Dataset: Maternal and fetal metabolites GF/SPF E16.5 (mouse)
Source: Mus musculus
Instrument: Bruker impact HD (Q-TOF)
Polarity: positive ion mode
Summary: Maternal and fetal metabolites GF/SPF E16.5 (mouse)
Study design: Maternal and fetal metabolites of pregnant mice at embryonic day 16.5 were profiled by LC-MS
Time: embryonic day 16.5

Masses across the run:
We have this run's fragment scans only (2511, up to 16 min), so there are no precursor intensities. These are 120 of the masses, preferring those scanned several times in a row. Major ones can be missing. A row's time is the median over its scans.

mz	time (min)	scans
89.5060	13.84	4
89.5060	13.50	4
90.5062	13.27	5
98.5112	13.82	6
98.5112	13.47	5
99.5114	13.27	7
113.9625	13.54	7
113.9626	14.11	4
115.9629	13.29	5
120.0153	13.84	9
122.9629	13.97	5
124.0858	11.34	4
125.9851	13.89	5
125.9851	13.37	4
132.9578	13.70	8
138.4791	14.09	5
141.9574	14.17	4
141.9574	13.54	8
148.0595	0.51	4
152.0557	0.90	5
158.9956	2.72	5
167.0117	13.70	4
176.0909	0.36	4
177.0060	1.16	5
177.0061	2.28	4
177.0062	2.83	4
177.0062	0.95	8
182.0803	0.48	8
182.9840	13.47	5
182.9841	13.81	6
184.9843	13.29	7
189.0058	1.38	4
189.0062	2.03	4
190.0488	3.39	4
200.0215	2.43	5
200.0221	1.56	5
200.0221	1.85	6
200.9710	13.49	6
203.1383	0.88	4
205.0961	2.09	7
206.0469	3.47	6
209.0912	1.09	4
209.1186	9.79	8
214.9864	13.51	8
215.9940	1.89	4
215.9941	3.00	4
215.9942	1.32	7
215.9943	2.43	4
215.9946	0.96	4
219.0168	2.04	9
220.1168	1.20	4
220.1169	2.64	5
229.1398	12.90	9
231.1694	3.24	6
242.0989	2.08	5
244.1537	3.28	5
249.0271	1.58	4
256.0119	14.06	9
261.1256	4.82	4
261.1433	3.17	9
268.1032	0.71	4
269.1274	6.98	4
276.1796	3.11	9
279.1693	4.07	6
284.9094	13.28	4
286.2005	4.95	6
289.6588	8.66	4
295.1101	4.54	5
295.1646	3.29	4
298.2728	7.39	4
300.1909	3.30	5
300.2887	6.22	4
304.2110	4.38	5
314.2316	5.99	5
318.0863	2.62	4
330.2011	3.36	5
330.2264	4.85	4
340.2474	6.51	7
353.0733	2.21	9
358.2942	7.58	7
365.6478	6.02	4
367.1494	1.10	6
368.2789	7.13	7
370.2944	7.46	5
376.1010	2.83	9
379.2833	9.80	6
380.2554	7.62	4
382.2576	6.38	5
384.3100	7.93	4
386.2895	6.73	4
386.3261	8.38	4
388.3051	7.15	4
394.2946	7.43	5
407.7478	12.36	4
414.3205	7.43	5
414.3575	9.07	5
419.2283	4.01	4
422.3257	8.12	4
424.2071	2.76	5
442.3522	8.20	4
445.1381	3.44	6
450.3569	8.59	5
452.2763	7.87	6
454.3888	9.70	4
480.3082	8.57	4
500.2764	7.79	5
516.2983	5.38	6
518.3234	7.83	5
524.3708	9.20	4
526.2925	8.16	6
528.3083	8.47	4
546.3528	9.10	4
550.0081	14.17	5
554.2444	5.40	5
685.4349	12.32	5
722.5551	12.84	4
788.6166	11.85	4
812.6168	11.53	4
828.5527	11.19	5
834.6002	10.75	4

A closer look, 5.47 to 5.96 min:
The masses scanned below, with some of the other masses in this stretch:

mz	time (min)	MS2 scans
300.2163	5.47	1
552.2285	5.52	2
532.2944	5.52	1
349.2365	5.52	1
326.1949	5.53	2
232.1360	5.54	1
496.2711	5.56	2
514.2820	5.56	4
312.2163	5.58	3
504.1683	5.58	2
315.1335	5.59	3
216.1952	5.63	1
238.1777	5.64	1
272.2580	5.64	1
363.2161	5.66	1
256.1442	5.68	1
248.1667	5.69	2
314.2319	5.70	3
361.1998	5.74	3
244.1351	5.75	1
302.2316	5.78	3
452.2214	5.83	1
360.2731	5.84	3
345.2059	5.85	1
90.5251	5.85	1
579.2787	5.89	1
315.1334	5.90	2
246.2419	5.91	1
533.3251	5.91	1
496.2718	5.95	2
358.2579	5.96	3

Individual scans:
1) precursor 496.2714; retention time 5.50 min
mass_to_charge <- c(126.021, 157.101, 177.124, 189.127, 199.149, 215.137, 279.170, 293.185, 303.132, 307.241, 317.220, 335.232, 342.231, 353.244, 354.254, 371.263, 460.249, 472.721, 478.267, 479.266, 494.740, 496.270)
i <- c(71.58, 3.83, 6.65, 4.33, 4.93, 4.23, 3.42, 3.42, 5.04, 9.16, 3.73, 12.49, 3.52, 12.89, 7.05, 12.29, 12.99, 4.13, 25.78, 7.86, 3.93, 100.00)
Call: Ion C26H42NO6S+, likely [M+H]+ of C26H41NO6S; structure open. Estimated probability 0.76. Class: Steroids and steroid derivatives.
Peak formulas, by exact mass: 496.270 = C26H42NO6S+ precursor; 460.249 = C26H38NO4S+; 353.244 = C24H33O2+; 335.232 = C24H31O+; 199.149 = C12H23S+; 189.127 = C13H17O+; 157.101 = C12H13+; 126.021 = C2H8NO3S+

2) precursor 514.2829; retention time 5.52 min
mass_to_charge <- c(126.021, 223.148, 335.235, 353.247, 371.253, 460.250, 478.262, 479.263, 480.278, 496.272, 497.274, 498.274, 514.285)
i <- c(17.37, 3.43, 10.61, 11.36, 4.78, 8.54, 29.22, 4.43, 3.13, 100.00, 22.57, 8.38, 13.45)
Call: Ion formula C26H44NO7S+; adduct and structure open. Estimated probability 0.99. Class: Steroids and steroid derivatives.
Peak formulas, by exact mass: 514.285 = C26H44NO7S+ precursor; 496.272 = C26H42NO6S+; 478.262 = C26H40NO5S+; 460.250 = C26H38NO4S+; 371.253 = C24H35O3+; 126.021 = C2H8NO3S+

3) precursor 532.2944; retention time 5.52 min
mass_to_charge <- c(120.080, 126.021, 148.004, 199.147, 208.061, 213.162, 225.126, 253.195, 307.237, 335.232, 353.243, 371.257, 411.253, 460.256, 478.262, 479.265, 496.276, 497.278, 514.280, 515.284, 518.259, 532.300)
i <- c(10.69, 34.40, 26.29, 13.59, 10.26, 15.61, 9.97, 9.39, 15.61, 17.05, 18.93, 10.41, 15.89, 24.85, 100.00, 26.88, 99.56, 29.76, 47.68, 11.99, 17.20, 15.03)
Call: [M+H]+ of C26H45NO8S; a weak lead is CC(CC(O)C(=O)NCCS(=O)(=O)O)C1CCC2C3C(O)CC4CC(O)CCC4(C)C3CC(O)C12C or something close to it. Estimated probability 0.50. Class: Steroids and steroid derivatives.
Ranked candidates for C26H45NO8S [M+H]+: CC(CC(O)C(=O)NCCS(=O)(=O)O)C1CCC2C3C(O)CC4CC(O)CCC4(C)C3CC(O)C12C 0.21; CC(CC(O)C(=O)NCCS(=O)(=O)O)C1CC(O)C2C3C(O)CC4CC(O)CCC4(C)C3CCC12C 0.03; not listed 0.76
Peak formulas, by exact mass: 514.280 = C26H44NO7S+; 478.262 = C26H40NO5S+; 411.253 = C23H39O4S+; 353.243 = C24H33O2+; 335.232 = C24H31O+; 225.126 = C16H17O+; 213.162 = C16H21+; 208.061 = C7H14NO4S+; 199.147 = C15H19+; 148.004 = C4H6NO3S+; 126.021 = C2H8NO3S+; 120.080 = C8H10N+

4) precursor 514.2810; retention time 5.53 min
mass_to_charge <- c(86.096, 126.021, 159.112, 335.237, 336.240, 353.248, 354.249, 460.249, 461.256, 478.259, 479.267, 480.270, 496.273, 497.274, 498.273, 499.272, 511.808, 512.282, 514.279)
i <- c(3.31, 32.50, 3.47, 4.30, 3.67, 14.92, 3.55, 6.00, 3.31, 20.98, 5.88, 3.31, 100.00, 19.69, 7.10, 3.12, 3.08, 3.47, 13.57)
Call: Appears at about the same time as scan 3, and the two masses fit one molecule, C26H45NO8S, as [M+H]+ there and [M+H-H2O]+ here. So this ion is probably C26H44NO7S+.
Ranked candidates for C26H43NO7S [M+H]+: CC(CCC(=O)NCCS(=O)(=O)O)C1CCC2C3C(=O)C(O)C4CC(O)CCC4(C)C3CCC12C (in silico) 0.11; 7-oxo-taurodeoxycholate, CC(CCC(=O)NCCS(=O)(=O)O)C1CCC2C3C(=O)CC4CC(O)CCC4(C)C3CC(O)C12C 0.09; not listed 0.80
Peak formulas, by exact mass: 514.279 = C26H44NO7S+ precursor; 496.273 = C26H42NO6S+; 478.259 = C26H40NO5S+; 460.249 = C26H38NO4S+; 126.021 = C2H8NO3S+

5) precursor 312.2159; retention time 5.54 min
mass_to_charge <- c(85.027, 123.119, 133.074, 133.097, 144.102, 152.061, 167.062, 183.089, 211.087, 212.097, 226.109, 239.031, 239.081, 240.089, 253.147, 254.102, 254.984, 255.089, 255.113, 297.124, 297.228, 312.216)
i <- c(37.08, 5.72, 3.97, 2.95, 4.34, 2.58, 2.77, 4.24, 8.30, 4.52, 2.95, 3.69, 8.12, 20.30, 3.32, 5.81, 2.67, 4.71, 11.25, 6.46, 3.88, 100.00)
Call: Tentative composition C17H30NO4+.

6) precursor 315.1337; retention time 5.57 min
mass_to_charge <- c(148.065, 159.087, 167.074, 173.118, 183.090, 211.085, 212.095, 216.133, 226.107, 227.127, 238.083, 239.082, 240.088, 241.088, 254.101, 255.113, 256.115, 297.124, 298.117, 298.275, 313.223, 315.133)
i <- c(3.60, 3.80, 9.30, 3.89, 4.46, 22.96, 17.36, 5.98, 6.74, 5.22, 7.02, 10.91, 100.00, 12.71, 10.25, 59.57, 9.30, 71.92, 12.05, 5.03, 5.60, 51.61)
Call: Ion C17H19N2O4+, likely [M+H]+ of C17H18N2O4; structure open. Estimated probability 0.95.
Peak formulas, by exact mass: 315.133 = C17H19N2O4+ precursor; 297.124 = C17H17N2O3+; 255.113 = C15H15N2O2+; 238.083 = C15H12NO2+; 226.107 = C11H16NO4+; 211.085 = C13H11N2O+; 183.090 = C12H11N2+

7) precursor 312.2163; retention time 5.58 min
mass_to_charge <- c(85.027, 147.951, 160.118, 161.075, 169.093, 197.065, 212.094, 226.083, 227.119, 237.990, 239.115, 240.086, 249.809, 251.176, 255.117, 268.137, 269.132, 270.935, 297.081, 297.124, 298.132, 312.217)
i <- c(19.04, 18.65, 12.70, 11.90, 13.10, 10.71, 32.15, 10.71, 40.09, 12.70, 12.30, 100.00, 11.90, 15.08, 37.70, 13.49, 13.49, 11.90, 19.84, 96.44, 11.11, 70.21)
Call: Tentative composition C17H30NO4+. This scan alone may not settle the call. Much of the strong signal is not assigned to this ion.

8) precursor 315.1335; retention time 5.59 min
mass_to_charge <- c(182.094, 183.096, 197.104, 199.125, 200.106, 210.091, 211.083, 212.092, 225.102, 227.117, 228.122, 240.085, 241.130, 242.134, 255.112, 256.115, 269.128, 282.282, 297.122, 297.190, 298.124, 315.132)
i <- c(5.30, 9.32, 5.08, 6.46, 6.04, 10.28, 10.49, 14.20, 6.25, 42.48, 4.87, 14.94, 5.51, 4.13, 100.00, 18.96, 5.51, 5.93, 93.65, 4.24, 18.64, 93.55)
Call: Ion C17H19N2O4+, likely [M+H]+ of C17H18N2O4; structure open. Estimated probability 0.92.
Peak formulas, by exact mass: 315.132 = C17H19N2O4+ precursor; 297.122 = C17H17N2O3+; 269.128 = C16H17N2O2+; 255.112 = C15H15N2O2+; 241.130 = C15H17N2O+; 227.117 = C14H15N2O+; 225.102 = C14H13N2O+; 212.092 = C10H14NO4+; 210.091 = C14H12NO+; 200.106 = C13H14NO+; 182.094 = C13H12N+

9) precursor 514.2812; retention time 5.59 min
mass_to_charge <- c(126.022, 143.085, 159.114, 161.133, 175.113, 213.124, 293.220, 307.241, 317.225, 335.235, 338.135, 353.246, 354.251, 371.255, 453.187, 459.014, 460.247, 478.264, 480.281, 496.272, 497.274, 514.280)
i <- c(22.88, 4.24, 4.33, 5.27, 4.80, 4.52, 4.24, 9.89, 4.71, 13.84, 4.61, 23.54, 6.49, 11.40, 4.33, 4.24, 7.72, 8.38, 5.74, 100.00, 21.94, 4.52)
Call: Comes out with scan 3, and the two masses fit one molecule, C26H45NO8S, as [M+H]+ there and [M+H-H2O]+ here. That would make the ion C26H44NO7S+.
Ranked candidates for C26H43NO7S [M+H]+: 7-oxo-taurodeoxycholate, CC(CCC(=O)NCCS(=O)(=O)O)C1CCC2C3C(=O)CC4CC(O)CCC4(C)C3CC(O)C12C 0.21; not listed 0.79
Peak formulas, by exact mass: 514.280 = C26H44NO7S+ precursor; 496.272 = C26H42NO6S+; 460.247 = C26H38NO4S+; 371.255 = C24H35O3+; 335.235 = C24H31O+; 213.124 = C15H17O+; 175.113 = C9H19OS+; 159.114 = C12H15+; 143.085 = C11H11+; 126.022 = C2H8NO3S+

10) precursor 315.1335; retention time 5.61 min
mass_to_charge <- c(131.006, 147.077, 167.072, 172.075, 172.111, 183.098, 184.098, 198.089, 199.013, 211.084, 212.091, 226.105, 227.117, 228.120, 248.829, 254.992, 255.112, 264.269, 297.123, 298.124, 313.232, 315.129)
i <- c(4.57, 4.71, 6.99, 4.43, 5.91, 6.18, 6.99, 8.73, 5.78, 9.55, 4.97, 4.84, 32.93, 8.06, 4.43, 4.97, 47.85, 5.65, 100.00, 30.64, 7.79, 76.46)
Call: Ion C17H19N2O4+, likely [M+H]+ of C17H18N2O4; structure open. Estimated probability 0.83.
Peak formulas, by exact mass: 315.129 = C17H19N2O4+ precursor; 297.123 = C17H17N2O3+; 255.112 = C15H15N2O2+; 227.117 = C14H15N2O+; 226.105 = C11H16NO4+; 212.091 = C10H14NO4+; 211.084 = C13H11N2O+; 198.089 = C13H12NO+; 172.111 = C12H14N+; 172.075 = C11H10NO+; 147.077 = C5H11N2O3+

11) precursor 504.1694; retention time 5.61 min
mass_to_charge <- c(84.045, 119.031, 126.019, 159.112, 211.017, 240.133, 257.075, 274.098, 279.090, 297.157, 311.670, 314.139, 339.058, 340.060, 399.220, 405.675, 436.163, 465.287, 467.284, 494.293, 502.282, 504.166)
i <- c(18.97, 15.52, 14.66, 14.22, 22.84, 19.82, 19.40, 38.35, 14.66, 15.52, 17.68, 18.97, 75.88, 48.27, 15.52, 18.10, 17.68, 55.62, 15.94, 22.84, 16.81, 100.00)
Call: Small ions: 84.045 C4H6NO+. No formula scored well. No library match.

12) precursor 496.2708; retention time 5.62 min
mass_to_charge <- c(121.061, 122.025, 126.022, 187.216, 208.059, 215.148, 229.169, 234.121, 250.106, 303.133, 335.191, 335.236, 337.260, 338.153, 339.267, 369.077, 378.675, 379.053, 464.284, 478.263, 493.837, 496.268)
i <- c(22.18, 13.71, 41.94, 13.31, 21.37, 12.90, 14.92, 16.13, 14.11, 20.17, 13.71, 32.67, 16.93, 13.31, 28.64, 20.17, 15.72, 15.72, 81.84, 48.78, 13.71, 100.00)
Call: Elutes with scan 3, and together they fit one molecule, C26H45NO8S, as [M+H]+ there and [M+H-2H2O]+ here. That would make the ion C26H42NO6S+.

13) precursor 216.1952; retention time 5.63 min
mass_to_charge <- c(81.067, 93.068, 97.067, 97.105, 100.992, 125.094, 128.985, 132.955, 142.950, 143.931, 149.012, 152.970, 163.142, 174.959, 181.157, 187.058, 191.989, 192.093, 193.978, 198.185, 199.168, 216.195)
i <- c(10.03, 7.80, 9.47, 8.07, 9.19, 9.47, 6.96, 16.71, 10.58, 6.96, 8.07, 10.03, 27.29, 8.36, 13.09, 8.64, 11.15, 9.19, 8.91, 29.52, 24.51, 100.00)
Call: Ion formula C12H26NO2+; adduct and structure open.

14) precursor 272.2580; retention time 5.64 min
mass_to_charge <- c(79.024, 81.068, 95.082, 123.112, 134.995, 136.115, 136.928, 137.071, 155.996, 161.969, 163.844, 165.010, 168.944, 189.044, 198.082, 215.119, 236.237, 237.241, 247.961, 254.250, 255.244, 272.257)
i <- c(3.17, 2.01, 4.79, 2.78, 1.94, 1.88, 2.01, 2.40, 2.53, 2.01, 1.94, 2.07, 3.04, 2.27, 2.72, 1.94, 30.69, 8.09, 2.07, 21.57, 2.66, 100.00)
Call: Ion C16H34NO2+, likely [M+H]+ of C16H33NO2; structure open.

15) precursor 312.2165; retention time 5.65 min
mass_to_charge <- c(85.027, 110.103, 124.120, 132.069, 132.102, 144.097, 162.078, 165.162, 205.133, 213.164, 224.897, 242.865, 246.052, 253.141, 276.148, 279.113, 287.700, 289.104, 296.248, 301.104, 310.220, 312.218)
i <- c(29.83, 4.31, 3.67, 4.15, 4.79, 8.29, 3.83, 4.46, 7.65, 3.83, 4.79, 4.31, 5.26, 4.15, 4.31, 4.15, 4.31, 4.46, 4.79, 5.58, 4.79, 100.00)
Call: Losses from the precursor: C3H9N to 253.141. Small ions: 132.102 C6H14NO2+. Formula candidates: C17H30NO4+, score 0.13. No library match.

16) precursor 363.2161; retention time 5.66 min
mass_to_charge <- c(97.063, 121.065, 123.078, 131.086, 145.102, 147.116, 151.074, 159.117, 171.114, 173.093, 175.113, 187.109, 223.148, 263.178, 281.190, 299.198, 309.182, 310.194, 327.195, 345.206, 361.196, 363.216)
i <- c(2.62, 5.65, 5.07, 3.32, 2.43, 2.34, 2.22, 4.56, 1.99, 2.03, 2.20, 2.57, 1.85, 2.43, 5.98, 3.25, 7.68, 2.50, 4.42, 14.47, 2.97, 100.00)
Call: Ion C21H31O5+, likely [M+H]+ of C21H30O5; structure open. Estimated probability 0.92. Class: Steroids and steroid derivatives.
Ranked candidates for C21H30O5 [M+H]+: 18-hydroxycorticosterone, CC12CCC(=O)C=C1CCC1C2C(O)CC2(CO)C(C(=O)CO)CCC12 0.24; CC12CCC(=O)C=C1CCC1C2C(O)CC2(C)C(C(O)C(=O)O)CCC12 0.12; CC12CCC(=O)C=C1CCC1C3CCC(O)(C(=O)CO)C3(C)CCC12O 0.11; Hydrocortisone, CC12CCC(=O)C=C1CCC1C2C(O)CC2(C)C1CCC2(O)C(=O)CO 0.09; 6-Hydroxycorticosterone, CC12CCC(=O)C=C1C(O)CC1C2C(O)CC2(C)C(C(=O)CO)CCC12 0.06; not listed 0.38
Peak formulas, by exact mass: 363.216 = C21H31O5+ precursor; 345.206 = C21H29O4+; 327.195 = C21H27O3+; 309.182 = C21H25O2+; 299.198 = C20H27O2+; 281.190 = C20H25O+; 263.178 = C20H23+; 173.093 = C12H13O+; 159.117 = C12H15+; 151.074 = C9H11O2+; 147.116 = C11H15+; 131.086 = C10H11+; 121.065 = C8H9O+; 97.063 = C6H9O+

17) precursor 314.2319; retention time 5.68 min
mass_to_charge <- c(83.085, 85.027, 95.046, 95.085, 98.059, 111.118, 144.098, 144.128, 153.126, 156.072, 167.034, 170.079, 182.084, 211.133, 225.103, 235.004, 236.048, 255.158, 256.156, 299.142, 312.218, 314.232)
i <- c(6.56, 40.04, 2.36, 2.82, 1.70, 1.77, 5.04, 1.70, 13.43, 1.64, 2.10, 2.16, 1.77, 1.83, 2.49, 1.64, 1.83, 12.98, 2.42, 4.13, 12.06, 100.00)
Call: Ion formula C17H32NO4+; adduct and structure open. Estimated probability 0.99.
Peak formulas, by exact mass: 314.232 = C17H32NO4+ precursor; 255.158 = C14H23O4+; 211.133 = C12H19O3+; 170.079 = C8H12NO3+; 153.126 = C10H17O+; 98.059 = C5H8NO+; 95.085 = C7H11+; 85.027 = C4H5O2+; 83.085 = C6H11+

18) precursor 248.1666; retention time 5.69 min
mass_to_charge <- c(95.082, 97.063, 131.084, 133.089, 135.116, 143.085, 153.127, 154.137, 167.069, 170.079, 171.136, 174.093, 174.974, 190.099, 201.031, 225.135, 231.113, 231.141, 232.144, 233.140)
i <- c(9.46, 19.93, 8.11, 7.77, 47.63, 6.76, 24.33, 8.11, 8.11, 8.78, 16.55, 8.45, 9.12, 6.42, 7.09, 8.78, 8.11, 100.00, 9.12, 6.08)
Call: Formula candidates: C12H26NO2S+, score 0.85. If right, neutral C12H25NO2S, [M+H]+. Under C12H26NO2S+: fragment formulas: 231.141 C12H23O2S+, 174.093 C8H16NOS+, 171.136 C10H19O2+, 153.127 C10H17O+, 135.116 C10H15+, 131.084 C10H11+, 97.063 C6H9O+. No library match.

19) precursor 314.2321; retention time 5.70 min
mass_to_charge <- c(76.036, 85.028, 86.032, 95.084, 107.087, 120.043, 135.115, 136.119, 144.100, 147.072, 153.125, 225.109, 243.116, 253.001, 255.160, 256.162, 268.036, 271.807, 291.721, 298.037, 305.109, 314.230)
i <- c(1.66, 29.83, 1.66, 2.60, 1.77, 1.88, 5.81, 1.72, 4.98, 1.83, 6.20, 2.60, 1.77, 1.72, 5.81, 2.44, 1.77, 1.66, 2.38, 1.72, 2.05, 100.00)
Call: [M+H]+ of CAR 10:1, C17H31NO4 (rule-based lipid annotation). The chain is known only by its carbons and double bonds.
Peak formulas, by exact mass: 314.230 = C17H32NO4+ precursor; 255.160 = C14H23O4+; 153.125 = C10H17O+; 144.100 = C7H14NO2+; 135.115 = C10H15+; 120.043 = C7H6NO+; 95.084 = C7H11+; 85.028 = C4H5O2+

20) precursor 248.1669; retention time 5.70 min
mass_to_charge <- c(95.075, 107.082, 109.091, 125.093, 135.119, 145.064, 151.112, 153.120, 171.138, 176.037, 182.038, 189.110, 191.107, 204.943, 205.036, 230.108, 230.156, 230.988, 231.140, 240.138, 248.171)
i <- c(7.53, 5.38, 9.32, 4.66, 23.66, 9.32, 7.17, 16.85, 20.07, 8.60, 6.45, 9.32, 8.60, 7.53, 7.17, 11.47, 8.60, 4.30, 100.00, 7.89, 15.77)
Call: Tentative composition C12H26NO2S+. This scan alone may not settle the call. Estimated probability 0.79.
Peak formulas, by exact mass: 231.140 = C12H23O2S+; 230.156 = C12H24NOS+; 151.112 = C10H15O+

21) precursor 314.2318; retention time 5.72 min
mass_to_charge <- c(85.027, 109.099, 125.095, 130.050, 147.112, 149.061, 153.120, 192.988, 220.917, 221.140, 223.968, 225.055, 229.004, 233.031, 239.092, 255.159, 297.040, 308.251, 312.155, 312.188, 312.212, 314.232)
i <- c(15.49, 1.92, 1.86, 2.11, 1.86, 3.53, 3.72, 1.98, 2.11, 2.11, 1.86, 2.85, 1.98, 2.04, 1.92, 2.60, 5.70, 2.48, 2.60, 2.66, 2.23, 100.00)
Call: Tentative composition C17H32NO4+.

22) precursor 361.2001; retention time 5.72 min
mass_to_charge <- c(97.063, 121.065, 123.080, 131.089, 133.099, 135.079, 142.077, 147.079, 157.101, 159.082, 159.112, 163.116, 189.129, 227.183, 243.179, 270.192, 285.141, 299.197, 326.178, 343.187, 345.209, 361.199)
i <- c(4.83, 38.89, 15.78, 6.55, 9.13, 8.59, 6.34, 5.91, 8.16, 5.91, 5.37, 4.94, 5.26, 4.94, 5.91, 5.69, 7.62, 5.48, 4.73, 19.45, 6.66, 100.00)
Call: Ion C21H29O5+, likely [M+H]+ of C21H28O5; structure open. Estimated probability 0.70. Class: Steroids and steroid derivatives.
Ranked candidates for C21H28O5 [M+H]+: Aldosterone, CC12CCC(=O)C=C1CCC1C2C(O)CC2(C=O)C(C(=O)CO)CCC12 0.32; CC(=O)C1(O)CCC2(O)C3CCC4=CC(=O)CCC4(C)C3C(=O)CC12C 0.09; 11beta,17alpha-dihydroxypregn-4-ene-3,20,21-trione, CC12CCC(=O)C=C1CCC1C2C(O)CC2(C)C1CCC2(O)C(=O)C=O 0.07; aldosterone hemiacetal, CC12CCC(=O)C=C1CCC1C2C2CC3(C(O)O2)C(C(=O)CO)CCC13 0.05; not listed 0.47
Peak formulas, by exact mass: 361.199 = C21H29O5+ precursor; 343.187 = C21H27O4+; 299.197 = C20H27O2+; 157.101 = C12H13+; 147.079 = C10H11O+; 135.079 = C9H11O+; 133.099 = C10H13+; 123.080 = C8H11O+; 121.065 = C8H9O+; 97.063 = C6H9O+

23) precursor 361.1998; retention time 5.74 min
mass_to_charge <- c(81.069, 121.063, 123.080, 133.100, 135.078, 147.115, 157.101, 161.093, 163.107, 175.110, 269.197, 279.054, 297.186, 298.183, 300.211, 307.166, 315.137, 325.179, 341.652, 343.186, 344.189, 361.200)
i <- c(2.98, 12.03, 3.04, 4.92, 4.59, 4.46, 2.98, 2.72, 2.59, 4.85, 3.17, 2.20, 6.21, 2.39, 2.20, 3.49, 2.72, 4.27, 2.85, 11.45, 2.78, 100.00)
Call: [M+H]+ of C21H28O5; probably Aldosterone, CC12CCC(=O)C=C1CCC1C2C(O)CC2(C=O)C(C(=O)CO)CCC12 or a near isomer. Estimated probability 0.81.
Ranked candidates for C21H28O5 [M+H]+: Aldosterone, CC12CCC(=O)C=C1CCC1C2C(O)CC2(C=O)C(C(=O)CO)CCC12 0.46; aldosterone hemiacetal, CC12CCC(=O)C=C1CCC1C2C2CC3(C(O)O2)C(C(=O)CO)CCC13 0.09; CC12CCC(=O)C=C1CCC1C2C(=O)CC2(C)C1CCC2(O)C(O)=CO 0.06; 21-hydroxy-3,20-dioxopregn-4-en-19-oic acid, CC12CCC3C(CCC4=CC(=O)CCC43C(=O)O)C1CCC2C(=O)CO 0.05; not listed 0.34
Peak formulas, by exact mass: 361.200 = C21H29O5+ precursor; 343.186 = C21H27O4+; 325.179 = C21H25O3+; 307.166 = C21H23O2+; 175.110 = C12H15O+; 157.101 = C12H13+; 147.115 = C11H15+; 135.078 = C9H11O+; 133.100 = C10H13+; 123.080 = C8H11O+; 121.063 = C8H9O+; 81.069 = C6H9+

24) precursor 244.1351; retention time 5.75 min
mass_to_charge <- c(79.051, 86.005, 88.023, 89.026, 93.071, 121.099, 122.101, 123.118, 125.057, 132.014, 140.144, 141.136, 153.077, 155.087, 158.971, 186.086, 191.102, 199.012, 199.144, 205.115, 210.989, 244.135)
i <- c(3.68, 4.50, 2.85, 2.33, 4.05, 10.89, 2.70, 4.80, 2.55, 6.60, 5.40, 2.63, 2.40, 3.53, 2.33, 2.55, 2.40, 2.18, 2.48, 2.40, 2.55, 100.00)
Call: Small ions: 140.144 C9H18N+. No formula scored well. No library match.

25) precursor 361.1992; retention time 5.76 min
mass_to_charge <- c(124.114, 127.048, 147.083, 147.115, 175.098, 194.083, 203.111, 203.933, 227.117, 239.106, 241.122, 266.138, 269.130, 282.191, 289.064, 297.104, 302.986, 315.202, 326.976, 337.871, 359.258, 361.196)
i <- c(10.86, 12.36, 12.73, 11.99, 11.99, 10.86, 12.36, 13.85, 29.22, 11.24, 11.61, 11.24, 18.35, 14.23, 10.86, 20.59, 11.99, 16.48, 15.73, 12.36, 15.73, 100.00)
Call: Ion formula C21H29O5+; adduct and structure open. This scan alone may not settle the call. Much of the strong signal is not assigned to this ion.

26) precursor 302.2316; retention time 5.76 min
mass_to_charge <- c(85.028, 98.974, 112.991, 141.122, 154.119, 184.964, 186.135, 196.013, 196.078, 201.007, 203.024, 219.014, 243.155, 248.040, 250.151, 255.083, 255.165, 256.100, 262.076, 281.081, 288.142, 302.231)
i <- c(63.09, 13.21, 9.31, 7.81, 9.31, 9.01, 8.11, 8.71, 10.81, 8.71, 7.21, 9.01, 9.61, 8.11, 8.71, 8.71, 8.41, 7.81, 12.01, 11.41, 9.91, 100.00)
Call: Tentative composition C16H32NO4+.

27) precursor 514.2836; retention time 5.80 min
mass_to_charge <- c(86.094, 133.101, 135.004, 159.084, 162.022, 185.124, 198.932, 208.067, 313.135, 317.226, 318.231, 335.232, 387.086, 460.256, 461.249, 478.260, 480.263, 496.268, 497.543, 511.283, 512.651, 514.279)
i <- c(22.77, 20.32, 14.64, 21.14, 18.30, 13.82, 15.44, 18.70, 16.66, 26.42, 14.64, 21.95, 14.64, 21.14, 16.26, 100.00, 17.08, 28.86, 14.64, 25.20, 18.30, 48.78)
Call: This mass peaks at the same time as that of scan 3, and together they fit one molecule, C26H45NO8S, as [M+H]+ there and [M+H-H2O]+ here. So this ion is probably C26H44NO7S+.
Ranked candidates for C26H43NO7S [M+H]+: 7-oxo-taurodeoxycholate, CC(CCC(=O)NCCS(=O)(=O)O)C1CCC2C3C(=O)CC4CC(O)CCC4(C)C3CC(O)C12C 0.38; not listed 0.62
Peak formulas, by exact mass: 514.279 = C26H44NO7S+ precursor; 496.268 = C26H42NO6S+; 478.260 = C26H40NO5S+; 335.232 = C24H31O+; 162.022 = C5H8NO3S+; 159.084 = C8H15OS+; 133.101 = C10H13+

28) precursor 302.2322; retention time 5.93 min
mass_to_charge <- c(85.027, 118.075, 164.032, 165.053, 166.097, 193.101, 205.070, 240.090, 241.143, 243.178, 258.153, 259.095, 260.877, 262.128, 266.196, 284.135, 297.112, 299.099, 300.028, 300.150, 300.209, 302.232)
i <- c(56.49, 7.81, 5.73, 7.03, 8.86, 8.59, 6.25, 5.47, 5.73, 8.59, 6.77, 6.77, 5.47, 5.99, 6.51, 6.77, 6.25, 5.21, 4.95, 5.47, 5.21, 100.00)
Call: Formula candidates: C16H32NO4+, score 0.09. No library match.

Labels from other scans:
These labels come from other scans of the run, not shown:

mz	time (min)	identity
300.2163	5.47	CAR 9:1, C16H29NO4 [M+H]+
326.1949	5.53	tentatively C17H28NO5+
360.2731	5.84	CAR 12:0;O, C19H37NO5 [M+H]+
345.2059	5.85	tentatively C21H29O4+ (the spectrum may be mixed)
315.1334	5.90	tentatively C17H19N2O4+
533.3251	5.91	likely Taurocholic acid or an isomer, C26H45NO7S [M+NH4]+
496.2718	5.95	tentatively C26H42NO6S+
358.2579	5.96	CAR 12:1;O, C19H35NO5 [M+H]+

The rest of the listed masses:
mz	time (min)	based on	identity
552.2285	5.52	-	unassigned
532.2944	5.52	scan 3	tentatively CC(CC(O)C(=O)NCCS(=O)(=O)O)C1CCC2C3C(O)CC4CC(O)CCC4(C)C3CC(O)C12C or an isomer, C26H45NO8S [M+H]+
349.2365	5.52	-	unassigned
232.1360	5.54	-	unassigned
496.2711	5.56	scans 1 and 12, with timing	probably [M+H-2H2O]+ of the molecule that gives 532.2944 (C26H45NO8S)
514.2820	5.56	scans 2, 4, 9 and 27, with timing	probably [M+H-H2O]+ of the molecule that gives 532.2944 (C26H45NO8S)
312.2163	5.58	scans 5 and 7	tentatively C17H30NO4+
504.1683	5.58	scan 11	unassigned
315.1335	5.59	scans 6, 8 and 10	probably C17H18N2O4 [M+H]+
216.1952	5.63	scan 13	probably C12H26NO2+
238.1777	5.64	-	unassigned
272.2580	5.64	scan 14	probably C16H33NO2 [M+H]+
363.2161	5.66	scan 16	probably C21H30O5 [M+H]+
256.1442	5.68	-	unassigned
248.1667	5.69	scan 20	tentatively C12H26NO2S+
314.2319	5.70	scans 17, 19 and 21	CAR 10:1, C17H31NO4 [M+H]+
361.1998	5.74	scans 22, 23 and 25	likely Aldosterone or an isomer, C21H28O5 [M+H]+
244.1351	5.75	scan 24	unassigned
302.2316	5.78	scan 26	tentatively C16H32NO4+
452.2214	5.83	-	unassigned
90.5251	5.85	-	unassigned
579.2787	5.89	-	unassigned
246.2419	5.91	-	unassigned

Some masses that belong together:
- At 5.52 min, 3 masses probably come from one molecule, tentatively CC(CC(O)C(=O)NCCS(=O)(=O)O)C1CCC2C3C(O)CC4CC(O)CCC4(C)C3CC(O)C12C or an isomer (C26H45NO8S): 532.2944 [M+H]+, 514.2820 [M+H-H2O]+ and 496.2711 [M+H-2H2O]+.